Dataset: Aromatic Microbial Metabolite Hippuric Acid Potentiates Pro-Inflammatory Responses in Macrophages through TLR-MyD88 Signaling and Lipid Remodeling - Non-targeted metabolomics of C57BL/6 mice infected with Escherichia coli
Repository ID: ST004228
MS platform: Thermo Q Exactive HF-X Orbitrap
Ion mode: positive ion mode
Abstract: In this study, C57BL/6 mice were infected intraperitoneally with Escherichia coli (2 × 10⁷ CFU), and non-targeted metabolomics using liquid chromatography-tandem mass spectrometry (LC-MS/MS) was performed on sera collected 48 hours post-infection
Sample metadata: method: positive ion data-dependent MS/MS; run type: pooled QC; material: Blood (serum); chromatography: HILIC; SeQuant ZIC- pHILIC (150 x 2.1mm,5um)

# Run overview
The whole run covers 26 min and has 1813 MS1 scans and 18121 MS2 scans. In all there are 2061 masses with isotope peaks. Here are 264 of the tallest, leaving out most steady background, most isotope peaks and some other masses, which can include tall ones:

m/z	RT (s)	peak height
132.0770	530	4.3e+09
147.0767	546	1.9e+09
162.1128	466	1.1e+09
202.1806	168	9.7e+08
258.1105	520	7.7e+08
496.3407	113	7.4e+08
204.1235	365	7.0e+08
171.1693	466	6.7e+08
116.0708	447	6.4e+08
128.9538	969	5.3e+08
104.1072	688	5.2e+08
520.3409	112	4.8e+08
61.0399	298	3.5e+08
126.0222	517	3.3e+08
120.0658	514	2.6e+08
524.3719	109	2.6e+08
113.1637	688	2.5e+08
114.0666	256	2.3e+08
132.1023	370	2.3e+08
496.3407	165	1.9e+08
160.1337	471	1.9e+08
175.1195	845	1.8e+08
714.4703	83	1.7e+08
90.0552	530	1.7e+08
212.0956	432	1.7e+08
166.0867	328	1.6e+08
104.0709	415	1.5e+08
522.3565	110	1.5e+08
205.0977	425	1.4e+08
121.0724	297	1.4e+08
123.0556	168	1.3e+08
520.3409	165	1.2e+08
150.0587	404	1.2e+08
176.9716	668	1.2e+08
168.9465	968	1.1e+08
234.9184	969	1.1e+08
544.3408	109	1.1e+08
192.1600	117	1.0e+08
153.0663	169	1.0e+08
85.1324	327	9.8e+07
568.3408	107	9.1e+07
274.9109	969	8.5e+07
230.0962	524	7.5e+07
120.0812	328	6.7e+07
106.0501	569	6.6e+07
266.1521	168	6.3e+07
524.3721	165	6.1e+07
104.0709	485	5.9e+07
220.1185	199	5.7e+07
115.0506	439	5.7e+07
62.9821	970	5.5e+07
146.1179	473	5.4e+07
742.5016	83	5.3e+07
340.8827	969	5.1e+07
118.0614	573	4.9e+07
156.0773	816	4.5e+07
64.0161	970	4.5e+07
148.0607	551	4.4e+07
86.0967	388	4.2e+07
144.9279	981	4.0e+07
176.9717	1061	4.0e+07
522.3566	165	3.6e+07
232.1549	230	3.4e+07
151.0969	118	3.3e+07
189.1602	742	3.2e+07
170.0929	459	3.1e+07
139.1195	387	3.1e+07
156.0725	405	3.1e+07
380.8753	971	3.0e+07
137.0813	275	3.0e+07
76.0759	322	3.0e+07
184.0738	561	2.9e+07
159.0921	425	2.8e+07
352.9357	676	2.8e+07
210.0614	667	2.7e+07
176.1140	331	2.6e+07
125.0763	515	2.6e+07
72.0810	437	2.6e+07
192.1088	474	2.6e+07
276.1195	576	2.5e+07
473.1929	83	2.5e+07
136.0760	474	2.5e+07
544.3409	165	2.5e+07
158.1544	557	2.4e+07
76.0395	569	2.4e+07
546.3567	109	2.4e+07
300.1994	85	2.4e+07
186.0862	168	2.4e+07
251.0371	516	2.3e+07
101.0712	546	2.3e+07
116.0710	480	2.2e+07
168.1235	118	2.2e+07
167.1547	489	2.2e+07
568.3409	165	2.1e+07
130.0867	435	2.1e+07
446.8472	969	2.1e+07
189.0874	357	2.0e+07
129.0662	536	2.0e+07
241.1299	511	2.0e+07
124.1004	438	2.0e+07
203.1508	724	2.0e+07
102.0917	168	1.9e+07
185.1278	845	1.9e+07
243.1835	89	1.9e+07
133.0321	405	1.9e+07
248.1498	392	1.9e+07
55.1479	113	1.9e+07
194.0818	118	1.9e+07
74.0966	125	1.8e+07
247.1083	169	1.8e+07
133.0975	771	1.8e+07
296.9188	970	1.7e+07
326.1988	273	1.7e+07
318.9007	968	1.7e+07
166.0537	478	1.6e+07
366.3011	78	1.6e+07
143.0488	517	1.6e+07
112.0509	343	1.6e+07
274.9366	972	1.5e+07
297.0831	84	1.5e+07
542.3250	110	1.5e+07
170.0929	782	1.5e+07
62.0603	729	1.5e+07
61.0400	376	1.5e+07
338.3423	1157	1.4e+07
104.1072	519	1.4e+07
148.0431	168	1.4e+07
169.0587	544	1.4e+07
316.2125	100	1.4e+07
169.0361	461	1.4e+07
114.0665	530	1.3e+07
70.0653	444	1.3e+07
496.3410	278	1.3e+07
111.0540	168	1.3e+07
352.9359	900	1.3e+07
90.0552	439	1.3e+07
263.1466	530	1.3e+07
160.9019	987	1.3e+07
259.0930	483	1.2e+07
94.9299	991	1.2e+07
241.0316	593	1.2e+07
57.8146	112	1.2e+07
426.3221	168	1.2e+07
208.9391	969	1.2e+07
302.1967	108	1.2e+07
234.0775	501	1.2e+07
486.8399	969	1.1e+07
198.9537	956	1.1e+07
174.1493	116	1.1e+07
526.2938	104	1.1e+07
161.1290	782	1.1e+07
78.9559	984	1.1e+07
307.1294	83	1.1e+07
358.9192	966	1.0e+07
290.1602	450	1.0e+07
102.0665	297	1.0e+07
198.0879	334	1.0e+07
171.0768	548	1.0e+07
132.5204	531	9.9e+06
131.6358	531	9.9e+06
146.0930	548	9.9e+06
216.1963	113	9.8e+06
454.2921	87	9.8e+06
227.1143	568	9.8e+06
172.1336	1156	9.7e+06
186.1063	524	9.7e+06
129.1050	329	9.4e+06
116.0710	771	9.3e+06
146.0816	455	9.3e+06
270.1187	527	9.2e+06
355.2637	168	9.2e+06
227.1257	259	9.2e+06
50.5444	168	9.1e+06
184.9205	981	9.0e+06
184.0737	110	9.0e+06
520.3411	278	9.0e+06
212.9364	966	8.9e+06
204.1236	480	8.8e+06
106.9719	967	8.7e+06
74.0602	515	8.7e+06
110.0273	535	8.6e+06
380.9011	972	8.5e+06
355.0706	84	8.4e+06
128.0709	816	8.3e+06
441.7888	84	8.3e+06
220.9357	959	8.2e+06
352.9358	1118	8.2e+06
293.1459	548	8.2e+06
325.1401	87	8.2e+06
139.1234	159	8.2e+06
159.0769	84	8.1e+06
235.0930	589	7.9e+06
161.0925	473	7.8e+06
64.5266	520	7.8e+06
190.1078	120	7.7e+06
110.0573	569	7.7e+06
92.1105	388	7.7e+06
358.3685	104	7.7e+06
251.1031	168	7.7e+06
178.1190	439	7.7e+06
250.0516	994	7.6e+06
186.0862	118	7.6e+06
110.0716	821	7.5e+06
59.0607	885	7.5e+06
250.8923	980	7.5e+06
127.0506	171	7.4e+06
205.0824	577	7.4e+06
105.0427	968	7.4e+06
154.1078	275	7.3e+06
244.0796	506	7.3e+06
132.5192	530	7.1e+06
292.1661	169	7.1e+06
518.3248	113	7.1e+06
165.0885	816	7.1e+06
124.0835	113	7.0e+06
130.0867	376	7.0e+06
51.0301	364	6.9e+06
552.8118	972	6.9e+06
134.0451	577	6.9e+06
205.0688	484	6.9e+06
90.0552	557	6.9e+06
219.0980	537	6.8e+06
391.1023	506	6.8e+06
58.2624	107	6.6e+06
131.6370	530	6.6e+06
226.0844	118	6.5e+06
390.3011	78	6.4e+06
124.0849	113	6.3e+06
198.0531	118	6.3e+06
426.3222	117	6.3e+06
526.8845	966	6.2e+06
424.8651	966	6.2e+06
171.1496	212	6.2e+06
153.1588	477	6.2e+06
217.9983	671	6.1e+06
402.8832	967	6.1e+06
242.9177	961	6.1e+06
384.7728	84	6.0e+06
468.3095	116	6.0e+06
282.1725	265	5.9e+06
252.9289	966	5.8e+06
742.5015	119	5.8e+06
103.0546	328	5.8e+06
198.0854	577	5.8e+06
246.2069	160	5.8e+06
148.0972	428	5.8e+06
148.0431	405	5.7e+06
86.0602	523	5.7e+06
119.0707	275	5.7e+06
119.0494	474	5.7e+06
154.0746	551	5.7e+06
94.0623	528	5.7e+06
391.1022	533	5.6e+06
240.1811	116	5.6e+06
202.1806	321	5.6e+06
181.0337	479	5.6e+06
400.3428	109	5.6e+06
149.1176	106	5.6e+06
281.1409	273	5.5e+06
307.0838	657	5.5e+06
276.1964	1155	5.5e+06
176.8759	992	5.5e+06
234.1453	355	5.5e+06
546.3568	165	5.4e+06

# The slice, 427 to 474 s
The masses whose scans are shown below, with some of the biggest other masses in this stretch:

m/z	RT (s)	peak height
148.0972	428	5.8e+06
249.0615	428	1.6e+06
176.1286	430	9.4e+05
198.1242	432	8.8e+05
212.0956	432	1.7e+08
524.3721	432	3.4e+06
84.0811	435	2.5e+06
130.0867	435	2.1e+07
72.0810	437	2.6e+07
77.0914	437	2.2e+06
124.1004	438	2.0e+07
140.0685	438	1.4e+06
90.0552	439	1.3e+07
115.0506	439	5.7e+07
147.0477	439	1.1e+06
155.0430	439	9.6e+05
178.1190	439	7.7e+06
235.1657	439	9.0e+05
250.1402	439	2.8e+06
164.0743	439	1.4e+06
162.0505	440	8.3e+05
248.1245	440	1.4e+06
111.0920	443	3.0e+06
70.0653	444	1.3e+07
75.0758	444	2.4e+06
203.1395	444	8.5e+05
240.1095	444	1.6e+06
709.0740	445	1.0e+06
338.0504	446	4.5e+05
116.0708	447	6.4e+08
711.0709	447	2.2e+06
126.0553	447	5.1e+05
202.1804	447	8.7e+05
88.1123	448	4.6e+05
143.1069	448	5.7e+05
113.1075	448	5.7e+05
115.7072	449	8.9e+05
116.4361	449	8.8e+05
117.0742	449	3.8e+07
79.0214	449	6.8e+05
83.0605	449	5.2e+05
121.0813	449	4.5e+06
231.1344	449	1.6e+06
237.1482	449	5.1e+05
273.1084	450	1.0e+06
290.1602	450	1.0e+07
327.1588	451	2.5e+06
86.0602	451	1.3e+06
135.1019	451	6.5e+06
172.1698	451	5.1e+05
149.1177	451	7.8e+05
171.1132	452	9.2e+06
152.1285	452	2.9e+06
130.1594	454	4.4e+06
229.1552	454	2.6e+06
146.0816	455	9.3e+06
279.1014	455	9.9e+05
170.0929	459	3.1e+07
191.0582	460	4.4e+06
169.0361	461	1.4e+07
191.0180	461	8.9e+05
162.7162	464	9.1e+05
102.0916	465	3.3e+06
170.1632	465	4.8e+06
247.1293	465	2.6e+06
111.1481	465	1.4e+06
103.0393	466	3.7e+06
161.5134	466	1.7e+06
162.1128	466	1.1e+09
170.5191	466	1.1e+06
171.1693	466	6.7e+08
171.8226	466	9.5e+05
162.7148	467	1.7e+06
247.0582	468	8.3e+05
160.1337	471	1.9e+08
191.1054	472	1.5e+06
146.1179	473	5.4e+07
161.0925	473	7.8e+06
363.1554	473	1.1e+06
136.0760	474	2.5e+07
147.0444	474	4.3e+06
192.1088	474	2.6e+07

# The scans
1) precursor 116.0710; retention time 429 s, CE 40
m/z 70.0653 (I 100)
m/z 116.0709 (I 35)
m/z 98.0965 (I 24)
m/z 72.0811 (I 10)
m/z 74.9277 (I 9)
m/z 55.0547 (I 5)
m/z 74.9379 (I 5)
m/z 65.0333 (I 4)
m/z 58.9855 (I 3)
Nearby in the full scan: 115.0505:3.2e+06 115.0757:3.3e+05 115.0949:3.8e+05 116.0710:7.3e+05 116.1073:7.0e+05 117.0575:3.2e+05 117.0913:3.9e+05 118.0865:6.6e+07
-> Best structure, with high confidence: Proline, O=C(O)C1CCCN1 (C5H9NO2, [M+H]+). Estimated probability 0.93. Class: Carboxylic acids and derivatives.
Possible structures for C5H9NO2 [M+H]+ (probability):
  Proline, O=C(O)C1CCCN1 93%
  none of these 7%

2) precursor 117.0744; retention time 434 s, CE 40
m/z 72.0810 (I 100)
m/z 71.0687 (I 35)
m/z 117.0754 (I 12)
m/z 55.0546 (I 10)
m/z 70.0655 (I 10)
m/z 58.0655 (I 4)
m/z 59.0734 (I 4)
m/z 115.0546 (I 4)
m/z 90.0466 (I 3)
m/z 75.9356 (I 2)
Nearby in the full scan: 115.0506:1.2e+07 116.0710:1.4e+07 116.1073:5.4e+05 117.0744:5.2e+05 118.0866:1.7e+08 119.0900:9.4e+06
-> Neutral losses: CH2O2 to 71.0687. Fragments with one fitting formula: 55.0546 C4H7+. No formula scored well. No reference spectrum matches.

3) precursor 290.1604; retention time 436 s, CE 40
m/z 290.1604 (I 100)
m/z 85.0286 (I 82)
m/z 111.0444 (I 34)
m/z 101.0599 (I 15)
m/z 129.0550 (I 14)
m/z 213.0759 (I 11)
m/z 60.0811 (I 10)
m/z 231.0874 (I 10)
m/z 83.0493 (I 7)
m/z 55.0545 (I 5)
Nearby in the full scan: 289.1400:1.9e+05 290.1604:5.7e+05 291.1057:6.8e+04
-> CAR 6:1;O2, C13H23NO6, [M+H]+ (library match). Only the carbons, unsaturation and extra oxygens of the chain are known. Compound class: acylcarnitine.

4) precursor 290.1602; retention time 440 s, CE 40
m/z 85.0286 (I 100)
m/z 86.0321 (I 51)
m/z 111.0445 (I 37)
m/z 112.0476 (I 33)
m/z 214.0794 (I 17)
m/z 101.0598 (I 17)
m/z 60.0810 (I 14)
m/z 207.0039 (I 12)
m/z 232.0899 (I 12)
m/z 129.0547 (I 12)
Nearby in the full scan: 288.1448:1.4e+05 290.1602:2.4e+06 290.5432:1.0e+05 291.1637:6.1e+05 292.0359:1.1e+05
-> [M+H]+ of CAR 6:1;O2, C13H23NO6 (rule-based lipid annotation). Only the carbons, unsaturation and extra oxygens of the chain are known.

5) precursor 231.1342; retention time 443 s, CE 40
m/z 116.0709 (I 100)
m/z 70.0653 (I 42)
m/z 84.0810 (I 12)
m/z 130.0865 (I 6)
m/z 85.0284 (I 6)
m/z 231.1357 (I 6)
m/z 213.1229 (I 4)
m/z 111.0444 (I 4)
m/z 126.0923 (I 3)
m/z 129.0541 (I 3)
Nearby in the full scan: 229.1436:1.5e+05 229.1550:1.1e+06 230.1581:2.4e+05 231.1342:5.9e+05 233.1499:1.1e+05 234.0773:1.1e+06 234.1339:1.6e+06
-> This mass peaks at the same time as that of scan 1, and together they fit one molecule, C5H9NO2, as [M+H]+ there and [2M+H]+ here. That would make the ion C10H19N2O4+.

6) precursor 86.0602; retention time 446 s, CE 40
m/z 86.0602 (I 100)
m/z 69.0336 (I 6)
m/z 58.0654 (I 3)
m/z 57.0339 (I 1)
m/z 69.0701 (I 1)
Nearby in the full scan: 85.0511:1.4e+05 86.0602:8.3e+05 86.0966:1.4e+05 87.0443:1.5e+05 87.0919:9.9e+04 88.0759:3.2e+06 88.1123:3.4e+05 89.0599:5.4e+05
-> Neutral losses: NH3 to 69.0336, CO to 58.0654. Likely formula C4H7NO ([M+H]+, ion C4H8NO+). Estimated probability 0.80.
Possible structures (probability):
  Methacrylamide, C=C(C)C(N)=O as [M+H]+ 8%
  2-aminocyclopropane-1-carbaldehyde, NC1CC1C=O as [M+H]+ 5%
  2-(aminomethyl)prop-2-enal, C=C(C=O)CN as [M+H]+ 5%
  3-aminoisobutanoic acid, CC(CN)C(=O)O as [M+H-H2O]+ 4%
  3-methyl-2H-oxet-2-amine, CC1=COC1N as [M+H]+ 4%
  none of these 74%

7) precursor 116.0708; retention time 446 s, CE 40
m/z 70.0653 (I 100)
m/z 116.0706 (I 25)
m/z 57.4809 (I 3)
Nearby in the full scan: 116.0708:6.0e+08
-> Neutral losses: CH2O2 to 70.0653. Ion formula C5H10NO2+; adduct and structure open. Estimated probability 0.98. Class: Carboxylic acids and derivatives. A better scan would help confirm this.
Possible structures for C5H9NO2 [M+H]+ (probability):
  Proline, O=C(O)C1CCCN1 32%
  none of these 68%

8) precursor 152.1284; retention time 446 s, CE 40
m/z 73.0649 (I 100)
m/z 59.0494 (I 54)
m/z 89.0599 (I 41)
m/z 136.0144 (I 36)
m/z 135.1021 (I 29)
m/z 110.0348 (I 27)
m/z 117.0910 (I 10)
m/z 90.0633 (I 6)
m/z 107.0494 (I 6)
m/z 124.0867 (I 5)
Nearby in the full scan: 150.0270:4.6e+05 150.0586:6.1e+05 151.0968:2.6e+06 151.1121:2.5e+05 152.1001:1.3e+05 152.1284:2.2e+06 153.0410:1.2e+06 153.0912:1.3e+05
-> Neutral losses: NH3 to 135.1021. Tentatively 2-(2-Ethoxyethoxy)ethanol, CCOCCOCCO or a related isomer (C6H14O3, [M+NH4]+). Estimated probability 0.52. Class: Organooxygen compounds.
Possible structures for C6H14O3 [M+NH4]+ (probability):
  2-(2-Ethoxyethoxy)ethanol, CCOCCOCCO 46%
  none of these 54%

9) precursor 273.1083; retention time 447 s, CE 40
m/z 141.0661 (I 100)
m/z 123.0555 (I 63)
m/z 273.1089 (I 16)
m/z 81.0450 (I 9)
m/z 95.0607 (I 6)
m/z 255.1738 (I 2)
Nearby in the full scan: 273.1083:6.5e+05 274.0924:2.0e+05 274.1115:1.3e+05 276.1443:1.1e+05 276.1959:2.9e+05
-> Likely formula C11H16N2O6 ([M+H]+, ion C11H17N2O6+). Estimated probability 1.00.
Possible structures for C11H16N2O6 [M+H]+ (probability):
  O=C(O)CCc1cn(C2OC(CO)C(O)C2O)cn1 (in silico) 18%
  none of these 82%

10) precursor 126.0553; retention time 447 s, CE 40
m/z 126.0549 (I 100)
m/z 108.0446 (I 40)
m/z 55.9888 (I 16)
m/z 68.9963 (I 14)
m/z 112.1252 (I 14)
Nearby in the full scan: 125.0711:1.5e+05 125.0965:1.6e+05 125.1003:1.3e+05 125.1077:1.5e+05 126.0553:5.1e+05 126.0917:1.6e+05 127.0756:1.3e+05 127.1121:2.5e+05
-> Ion formula C6H8NO2+; adduct and structure open. May be an in-source fragment. Estimated probability 0.97.

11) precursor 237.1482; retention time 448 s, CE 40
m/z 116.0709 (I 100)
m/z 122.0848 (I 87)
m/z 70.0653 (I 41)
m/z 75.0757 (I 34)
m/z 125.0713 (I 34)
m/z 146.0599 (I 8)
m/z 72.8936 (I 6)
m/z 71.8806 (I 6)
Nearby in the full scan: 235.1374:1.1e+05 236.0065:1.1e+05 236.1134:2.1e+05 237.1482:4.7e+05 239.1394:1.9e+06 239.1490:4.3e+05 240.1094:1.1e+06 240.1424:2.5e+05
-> Fragments with one fitting formula: 70.0653 C4H8N+. No formula scored well. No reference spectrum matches.

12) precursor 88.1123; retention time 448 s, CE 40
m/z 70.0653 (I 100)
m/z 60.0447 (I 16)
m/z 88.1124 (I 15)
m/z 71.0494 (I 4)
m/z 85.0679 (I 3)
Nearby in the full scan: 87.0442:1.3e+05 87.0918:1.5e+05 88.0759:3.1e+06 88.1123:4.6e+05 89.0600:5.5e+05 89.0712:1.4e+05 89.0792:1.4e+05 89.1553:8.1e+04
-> Tentative composition C5H14N+. The spectrum may be mixed.

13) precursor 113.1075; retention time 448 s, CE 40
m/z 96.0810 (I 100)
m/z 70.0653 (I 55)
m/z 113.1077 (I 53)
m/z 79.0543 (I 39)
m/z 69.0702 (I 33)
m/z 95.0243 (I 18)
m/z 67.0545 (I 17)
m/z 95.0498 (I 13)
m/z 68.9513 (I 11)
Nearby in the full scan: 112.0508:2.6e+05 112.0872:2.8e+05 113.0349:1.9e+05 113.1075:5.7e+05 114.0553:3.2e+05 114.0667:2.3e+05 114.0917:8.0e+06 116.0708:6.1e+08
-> Neutral losses: NH3 to 96.0810. Likely formula C6H12N2 ([M+H]+, ion C6H13N2+). Estimated probability 0.85. The spectrum may be mixed.

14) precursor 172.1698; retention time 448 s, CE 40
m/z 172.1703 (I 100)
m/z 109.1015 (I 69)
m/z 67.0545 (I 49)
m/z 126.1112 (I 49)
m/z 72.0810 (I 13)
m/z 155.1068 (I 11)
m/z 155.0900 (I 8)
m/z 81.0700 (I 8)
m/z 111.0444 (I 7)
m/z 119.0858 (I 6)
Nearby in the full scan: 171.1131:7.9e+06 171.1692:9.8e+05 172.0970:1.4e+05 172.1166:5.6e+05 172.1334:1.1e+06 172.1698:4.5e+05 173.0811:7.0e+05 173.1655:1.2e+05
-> Likely formula C10H21NO ([M+H]+, ion C10H22NO+). Estimated probability 0.85. The spectrum may be mixed.

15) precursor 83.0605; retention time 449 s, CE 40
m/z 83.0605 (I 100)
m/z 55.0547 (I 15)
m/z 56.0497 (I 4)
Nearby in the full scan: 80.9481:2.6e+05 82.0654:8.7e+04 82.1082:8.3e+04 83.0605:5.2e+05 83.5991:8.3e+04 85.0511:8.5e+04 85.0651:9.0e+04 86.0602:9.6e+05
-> Neutral losses: HCN to 56.0497. Likely formula C4H6N2 ([M+H]+, ion C4H7N2+).

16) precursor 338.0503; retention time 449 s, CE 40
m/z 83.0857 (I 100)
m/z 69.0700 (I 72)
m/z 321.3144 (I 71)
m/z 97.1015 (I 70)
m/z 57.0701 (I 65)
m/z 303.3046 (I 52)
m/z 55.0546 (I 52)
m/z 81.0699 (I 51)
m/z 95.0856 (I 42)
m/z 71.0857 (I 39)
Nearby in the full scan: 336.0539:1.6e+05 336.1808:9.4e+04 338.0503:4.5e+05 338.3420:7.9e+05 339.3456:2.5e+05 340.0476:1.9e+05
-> Fragments with one fitting formula: 97.1015 C7H13+, 83.0857 C6H11+, 69.0700 C5H9+, 57.0701 C4H9+, 55.0546 C4H7+. No formula scored well. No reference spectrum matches. The spectrum may be mixed.

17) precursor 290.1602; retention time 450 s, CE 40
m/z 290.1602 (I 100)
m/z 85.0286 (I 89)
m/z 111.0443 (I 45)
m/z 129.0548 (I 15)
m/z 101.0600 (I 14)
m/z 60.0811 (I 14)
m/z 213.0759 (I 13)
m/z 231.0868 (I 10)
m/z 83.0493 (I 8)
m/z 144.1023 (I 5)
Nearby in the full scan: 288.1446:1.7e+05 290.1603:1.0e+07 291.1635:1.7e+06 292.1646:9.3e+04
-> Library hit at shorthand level: CAR 6:1;O2 | C13H23NO6 | [M+H]+. Only the carbons, unsaturation and extra oxygens of the chain are known. Compound class: acylcarnitine.

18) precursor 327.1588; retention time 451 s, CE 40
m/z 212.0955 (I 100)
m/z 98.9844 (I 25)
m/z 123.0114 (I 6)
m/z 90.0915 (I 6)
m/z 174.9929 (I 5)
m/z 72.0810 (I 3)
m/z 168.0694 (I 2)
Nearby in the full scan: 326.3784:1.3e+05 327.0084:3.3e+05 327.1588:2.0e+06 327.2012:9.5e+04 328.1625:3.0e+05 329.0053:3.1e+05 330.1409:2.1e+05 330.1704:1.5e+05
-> Fragments with one fitting formula: 90.0915 C4H12NO+. Tentative formulas, best first: C14H24N4O3P+, score 0.21. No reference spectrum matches.

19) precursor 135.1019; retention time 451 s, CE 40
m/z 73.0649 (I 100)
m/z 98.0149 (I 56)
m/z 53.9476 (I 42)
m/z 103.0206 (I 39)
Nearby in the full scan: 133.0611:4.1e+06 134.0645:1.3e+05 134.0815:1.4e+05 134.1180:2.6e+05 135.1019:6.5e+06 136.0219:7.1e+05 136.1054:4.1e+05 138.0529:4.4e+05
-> Likely formula C6H14O3 ([M+H]+, ion C6H15O3+). Some main peaks are unassigned, so the spectrum may be mixed.

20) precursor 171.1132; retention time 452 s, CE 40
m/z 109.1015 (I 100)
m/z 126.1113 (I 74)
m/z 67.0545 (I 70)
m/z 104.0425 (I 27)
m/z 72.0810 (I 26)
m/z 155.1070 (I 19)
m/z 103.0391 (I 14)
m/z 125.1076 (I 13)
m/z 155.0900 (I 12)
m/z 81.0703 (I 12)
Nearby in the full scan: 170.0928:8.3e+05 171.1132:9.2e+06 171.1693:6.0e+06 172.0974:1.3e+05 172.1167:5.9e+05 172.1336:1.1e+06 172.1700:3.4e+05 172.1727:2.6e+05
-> Neutral losses: CH2O2 to 125.1076. Ion formula C8H15N2O2+; adduct and structure open.

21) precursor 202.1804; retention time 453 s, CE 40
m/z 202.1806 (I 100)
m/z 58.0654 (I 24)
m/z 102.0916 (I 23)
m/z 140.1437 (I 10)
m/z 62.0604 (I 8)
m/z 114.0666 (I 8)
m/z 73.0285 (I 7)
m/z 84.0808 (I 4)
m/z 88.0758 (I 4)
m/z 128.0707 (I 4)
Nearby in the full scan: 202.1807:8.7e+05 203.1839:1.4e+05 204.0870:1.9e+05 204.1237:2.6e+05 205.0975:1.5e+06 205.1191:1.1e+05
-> Likely formula C11H23NO2 ([M+H]+, ion C11H24NO2+). Estimated probability 0.74.
Possible structures for C11H23NO2 [M+H]+ (probability):
  4-Hydroxy-1-(2-hydroxyethyl)-2,2,6,6-tetramethylpiperidine, CC1(C)CC(O)CC(C)(C)N1CCO 36%
  1-(1-hydroxyethyl)-2,2,6,6-tetramethylpiperidin-4-ol, CC(O)N1C(C)(C)CC(O)CC1(C)C 27%
  none of these 37%

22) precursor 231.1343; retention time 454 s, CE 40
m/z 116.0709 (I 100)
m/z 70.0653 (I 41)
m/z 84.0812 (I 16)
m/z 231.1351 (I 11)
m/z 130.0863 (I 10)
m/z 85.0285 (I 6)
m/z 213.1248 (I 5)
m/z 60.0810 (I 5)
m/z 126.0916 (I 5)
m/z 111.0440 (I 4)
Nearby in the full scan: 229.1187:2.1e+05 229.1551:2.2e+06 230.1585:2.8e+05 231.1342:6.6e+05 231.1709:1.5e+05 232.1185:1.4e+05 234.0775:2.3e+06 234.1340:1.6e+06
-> This mass peaks at the same time as that of scan 1, and the two masses fit one molecule, C5H9NO2, as [M+H]+ there and [2M+H]+ here. So this ion is probably C10H19N2O4+.

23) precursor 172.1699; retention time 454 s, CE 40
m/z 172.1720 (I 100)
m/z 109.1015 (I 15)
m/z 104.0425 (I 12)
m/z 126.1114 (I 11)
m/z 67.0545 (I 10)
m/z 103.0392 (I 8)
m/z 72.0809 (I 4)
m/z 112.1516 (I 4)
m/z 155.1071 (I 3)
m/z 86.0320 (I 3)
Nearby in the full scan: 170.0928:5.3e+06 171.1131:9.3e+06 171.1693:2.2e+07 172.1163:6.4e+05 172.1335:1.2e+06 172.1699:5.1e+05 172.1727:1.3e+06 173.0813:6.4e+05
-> Fragments with one fitting formula: 72.0809 C4H10N+. No formula scored well. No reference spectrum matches. The spectrum may be mixed.

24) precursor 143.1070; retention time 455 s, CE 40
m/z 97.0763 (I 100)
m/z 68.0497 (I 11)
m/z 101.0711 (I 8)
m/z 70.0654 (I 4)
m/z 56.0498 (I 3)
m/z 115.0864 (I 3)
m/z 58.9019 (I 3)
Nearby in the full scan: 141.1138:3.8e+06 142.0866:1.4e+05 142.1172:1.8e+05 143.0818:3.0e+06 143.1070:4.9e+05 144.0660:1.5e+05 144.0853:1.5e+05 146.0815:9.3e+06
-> Likely formula C8H14O2 ([M+H]+, ion C8H15O2+). The spectrum may be mixed.

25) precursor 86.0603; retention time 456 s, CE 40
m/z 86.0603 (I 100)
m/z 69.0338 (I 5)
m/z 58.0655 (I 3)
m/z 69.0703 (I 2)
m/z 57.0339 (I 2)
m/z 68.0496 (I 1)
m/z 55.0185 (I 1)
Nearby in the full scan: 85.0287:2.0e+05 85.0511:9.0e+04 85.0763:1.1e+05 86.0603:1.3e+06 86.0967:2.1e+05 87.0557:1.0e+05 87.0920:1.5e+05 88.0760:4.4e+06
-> Neutral losses: NH3 to 69.0338, H2O to 68.0496, CO to 58.0655, CH5N to 55.0185. Likely formula C4H7NO ([M+H]+, ion C4H8NO+). Estimated probability 0.88.
Possible structures for C4H7NO [M+H]+ (probability):
  Methacrylamide, C=C(C)C(N)=O 10%
  2-(aminomethyl)prop-2-enal, C=C(C=O)CN 4%
  cyclopropanecarboxamide, NC(=O)C1CC1 4%
  3-ethenyloxiran-2-amine, C=CC1OC1N 4%
  none of these 78%

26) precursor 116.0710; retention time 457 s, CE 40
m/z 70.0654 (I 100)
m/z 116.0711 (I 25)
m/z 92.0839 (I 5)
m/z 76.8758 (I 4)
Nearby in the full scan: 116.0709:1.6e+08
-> Ion formula C5H10NO2+; adduct and structure open. Estimated probability 1.00. Class: Carboxylic acids and derivatives. May be an in-source fragment.

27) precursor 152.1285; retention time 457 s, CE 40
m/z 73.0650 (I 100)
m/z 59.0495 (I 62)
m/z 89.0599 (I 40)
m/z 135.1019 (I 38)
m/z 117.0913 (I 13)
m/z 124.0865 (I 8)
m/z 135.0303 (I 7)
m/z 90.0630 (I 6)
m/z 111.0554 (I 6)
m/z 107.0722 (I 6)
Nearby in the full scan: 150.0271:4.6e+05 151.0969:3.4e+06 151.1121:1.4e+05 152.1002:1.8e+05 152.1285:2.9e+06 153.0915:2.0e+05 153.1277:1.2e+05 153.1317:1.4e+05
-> Neutral losses: NH3 to 135.1019, H2O + NH3 to 117.0913. Tentatively 2-(2-Ethoxyethoxy)ethanol, CCOCCOCCO or a related isomer (C6H14O3, [M+NH4]+). Estimated probability 0.52. Class: Organooxygen compounds.
Possible structures for C6H14O3 [M+NH4]+ (probability):
  2-(2-Ethoxyethoxy)ethanol, CCOCCOCCO 47%
  none of these 53%

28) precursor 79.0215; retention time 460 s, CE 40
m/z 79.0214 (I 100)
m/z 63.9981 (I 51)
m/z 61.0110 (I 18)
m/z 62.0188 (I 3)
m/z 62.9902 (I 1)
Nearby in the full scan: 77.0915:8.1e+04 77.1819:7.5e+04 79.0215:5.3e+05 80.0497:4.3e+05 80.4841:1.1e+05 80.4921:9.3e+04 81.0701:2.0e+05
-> Neutral losses: H2O to 61.0110. Likely Dimethyl sulfoxide, C[S+](C)[O-] or a close isomer (C2H6OS, [M+H]+). Estimated probability 0.87.
Possible structures for C2H6OS [M+H]+ (probability):
  Dimethyl sulfoxide, C[S+](C)[O-] 45%
  none of these 55%

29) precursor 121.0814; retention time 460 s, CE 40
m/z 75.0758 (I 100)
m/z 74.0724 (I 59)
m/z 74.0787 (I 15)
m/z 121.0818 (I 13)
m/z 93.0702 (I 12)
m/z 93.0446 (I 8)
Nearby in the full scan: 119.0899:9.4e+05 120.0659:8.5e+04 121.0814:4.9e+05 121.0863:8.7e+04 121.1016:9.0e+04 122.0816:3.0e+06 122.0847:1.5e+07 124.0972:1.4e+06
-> Neutral losses: CH2O2 to 75.0758. No formula scored well. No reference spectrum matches.

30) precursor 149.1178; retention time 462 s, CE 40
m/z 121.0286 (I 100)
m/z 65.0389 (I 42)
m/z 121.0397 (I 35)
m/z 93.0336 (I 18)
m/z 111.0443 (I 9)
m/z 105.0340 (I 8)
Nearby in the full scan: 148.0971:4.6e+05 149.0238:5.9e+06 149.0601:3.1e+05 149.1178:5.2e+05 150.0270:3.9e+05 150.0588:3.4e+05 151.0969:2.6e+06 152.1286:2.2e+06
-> Tentative composition C7H17O3+. The spectrum may be mixed.

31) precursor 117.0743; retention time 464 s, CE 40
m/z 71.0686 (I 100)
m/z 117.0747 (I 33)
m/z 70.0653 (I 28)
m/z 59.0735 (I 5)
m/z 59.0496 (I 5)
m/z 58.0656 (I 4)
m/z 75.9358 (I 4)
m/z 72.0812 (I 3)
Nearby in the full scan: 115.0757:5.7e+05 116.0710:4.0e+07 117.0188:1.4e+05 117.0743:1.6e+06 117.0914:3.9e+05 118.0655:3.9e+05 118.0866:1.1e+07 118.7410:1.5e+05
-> Neutral losses: CH2O2 to 71.0686. Ion formula C5H10NO2+; adduct and structure open. The selected precursor is its M+1 isotope peak.

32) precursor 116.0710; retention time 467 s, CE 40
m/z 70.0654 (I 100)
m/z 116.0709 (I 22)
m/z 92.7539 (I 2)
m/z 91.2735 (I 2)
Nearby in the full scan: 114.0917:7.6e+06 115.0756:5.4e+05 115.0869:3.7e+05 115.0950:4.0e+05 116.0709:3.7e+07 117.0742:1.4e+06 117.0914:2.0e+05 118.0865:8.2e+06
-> Neutral losses: CH2O2 to 70.0654. Ion formula C5H10NO2+; adduct and structure open. Estimated probability 0.98. Class: Carboxylic acids and derivatives. A better scan would help confirm this.
Possible structures for C5H9NO2 [M+H]+ (probability):
  Proline, O=C(O)C1CCCN1 32%
  none of these 68%

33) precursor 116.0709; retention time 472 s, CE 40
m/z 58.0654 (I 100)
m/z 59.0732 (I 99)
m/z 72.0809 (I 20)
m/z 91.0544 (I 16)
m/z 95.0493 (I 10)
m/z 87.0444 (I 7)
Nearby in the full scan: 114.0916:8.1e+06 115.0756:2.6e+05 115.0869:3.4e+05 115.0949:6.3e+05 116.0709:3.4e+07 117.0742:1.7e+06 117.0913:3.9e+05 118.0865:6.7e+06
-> Ion formula C5H10NO2+; adduct and structure open. Estimated probability 1.00.
Possible structures for C5H10NO2 [M]+ (probability):
  C[N+](C)(C)C(=O)C=O (in silico) 9%
  C[N+](C)(C)C1OC1=O (in silico) 3%
  none of these 88%

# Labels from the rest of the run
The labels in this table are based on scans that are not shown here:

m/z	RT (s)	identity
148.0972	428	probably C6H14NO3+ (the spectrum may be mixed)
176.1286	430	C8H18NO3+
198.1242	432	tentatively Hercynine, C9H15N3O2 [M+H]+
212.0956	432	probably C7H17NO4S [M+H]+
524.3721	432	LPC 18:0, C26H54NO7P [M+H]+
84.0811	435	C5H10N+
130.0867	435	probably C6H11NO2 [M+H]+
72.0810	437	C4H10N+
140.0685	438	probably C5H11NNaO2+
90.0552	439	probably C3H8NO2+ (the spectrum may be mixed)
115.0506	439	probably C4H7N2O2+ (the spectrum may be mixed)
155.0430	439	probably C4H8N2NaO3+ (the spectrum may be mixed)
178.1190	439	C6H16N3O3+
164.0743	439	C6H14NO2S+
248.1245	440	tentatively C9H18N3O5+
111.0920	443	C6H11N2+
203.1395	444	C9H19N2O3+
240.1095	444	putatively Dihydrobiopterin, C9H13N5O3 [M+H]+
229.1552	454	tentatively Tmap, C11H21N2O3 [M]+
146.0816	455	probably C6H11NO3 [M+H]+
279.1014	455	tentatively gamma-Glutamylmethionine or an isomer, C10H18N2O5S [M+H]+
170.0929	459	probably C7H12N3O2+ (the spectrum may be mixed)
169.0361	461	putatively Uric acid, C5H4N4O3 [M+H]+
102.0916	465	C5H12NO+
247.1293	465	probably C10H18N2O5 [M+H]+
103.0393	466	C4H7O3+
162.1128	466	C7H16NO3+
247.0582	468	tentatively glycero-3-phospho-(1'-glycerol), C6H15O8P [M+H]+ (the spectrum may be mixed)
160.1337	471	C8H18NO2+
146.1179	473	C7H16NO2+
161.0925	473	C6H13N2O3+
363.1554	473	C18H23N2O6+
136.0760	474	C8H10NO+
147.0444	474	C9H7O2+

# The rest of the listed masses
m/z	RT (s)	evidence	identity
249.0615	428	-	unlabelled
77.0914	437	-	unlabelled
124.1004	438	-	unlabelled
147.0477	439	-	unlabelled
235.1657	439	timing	probably [2M+H]+ of the molecule that gives 140.0685 (C5H11NO2)
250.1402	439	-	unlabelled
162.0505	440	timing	probably [M+2Na-H]+ of the molecule that gives 140.0685 (C5H11NO2)
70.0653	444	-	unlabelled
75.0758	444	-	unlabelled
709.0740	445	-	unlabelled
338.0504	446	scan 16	unlabelled
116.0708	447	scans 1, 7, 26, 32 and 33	Proline, C5H9NO2 [M+H]+
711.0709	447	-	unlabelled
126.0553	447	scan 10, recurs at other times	C6H8NO2+ (perhaps background, or a peak's tail)
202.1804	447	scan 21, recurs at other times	probably C11H23NO2 [M+H]+ (perhaps background, or a peak's tail)
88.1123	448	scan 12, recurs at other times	tentatively C5H14N+ (the spectrum may be mixed) (perhaps background, or a peak's tail)
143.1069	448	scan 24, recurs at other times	probably C8H14O2 [M+H]+ (the spectrum may be mixed) (perhaps background, or a peak's tail)
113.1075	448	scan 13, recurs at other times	probably C6H12N2 [M+H]+ (the spectrum may be mixed) (perhaps background, or a peak's tail)
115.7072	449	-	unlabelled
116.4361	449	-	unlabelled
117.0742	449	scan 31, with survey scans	probably an isotope peak of 116.0708
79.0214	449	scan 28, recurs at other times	likely Dimethyl sulfoxide or an isomer, C2H6OS [M+H]+, usually a lab contaminant (perhaps background, or a peak's tail)
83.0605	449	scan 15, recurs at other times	probably C4H6N2 [M+H]+ (perhaps background, or a peak's tail)
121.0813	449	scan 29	unlabelled
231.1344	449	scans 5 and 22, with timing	probably [2M+H]+ of the molecule that gives 116.0708 (Proline)
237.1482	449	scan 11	unlabelled
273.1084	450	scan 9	probably C11H16N2O6 [M+H]+
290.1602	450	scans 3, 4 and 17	putatively CAR 6:1;O2, C13H23NO6 [M+H]+
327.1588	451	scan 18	unlabelled
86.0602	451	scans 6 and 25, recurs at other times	probably C4H7NO [M+H]+ (perhaps background, or a peak's tail)
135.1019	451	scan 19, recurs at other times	probably C6H14O3 [M+H]+ (the spectrum may be mixed) (perhaps background, or a peak's tail)
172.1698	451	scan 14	probably C10H21NO [M+H]+ (the spectrum may be mixed)
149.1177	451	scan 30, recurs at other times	tentatively C7H17O3+ (the spectrum may be mixed) (perhaps background, or a peak's tail)
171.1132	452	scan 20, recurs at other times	probably C8H15N2O2+ (perhaps background, or a peak's tail)
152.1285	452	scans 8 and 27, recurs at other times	tentatively 2-(2-Ethoxyethoxy)ethanol or an isomer, C6H14O3 [M+NH4]+, usually a lab contaminant (perhaps background, or a peak's tail)
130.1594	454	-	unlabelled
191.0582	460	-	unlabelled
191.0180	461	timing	probably [M+Na]+ of the molecule that gives 169.0361 (putatively Uric acid)
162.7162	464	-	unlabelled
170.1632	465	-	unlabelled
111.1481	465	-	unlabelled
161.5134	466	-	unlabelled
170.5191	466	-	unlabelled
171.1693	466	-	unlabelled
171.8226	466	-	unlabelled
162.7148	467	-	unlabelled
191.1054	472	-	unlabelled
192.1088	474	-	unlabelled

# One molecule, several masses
- At 438 s, 3 masses probably come from one molecule, C5H11NO2: 140.0685 [M+Na]+, 162.0505 [M+2Na-H]+ and 235.1657 [2M+H]+.
- At 447 s, 2 masses probably come from one molecule, Proline (C5H9NO2): 116.0708 [M+H]+ and 231.1344 [2M+H]+.
- At 461 s, 2 masses probably come from one molecule, putatively Uric acid (C5H4N4O3): 169.0361 [M+H]+ and 191.0180 [M+Na]+.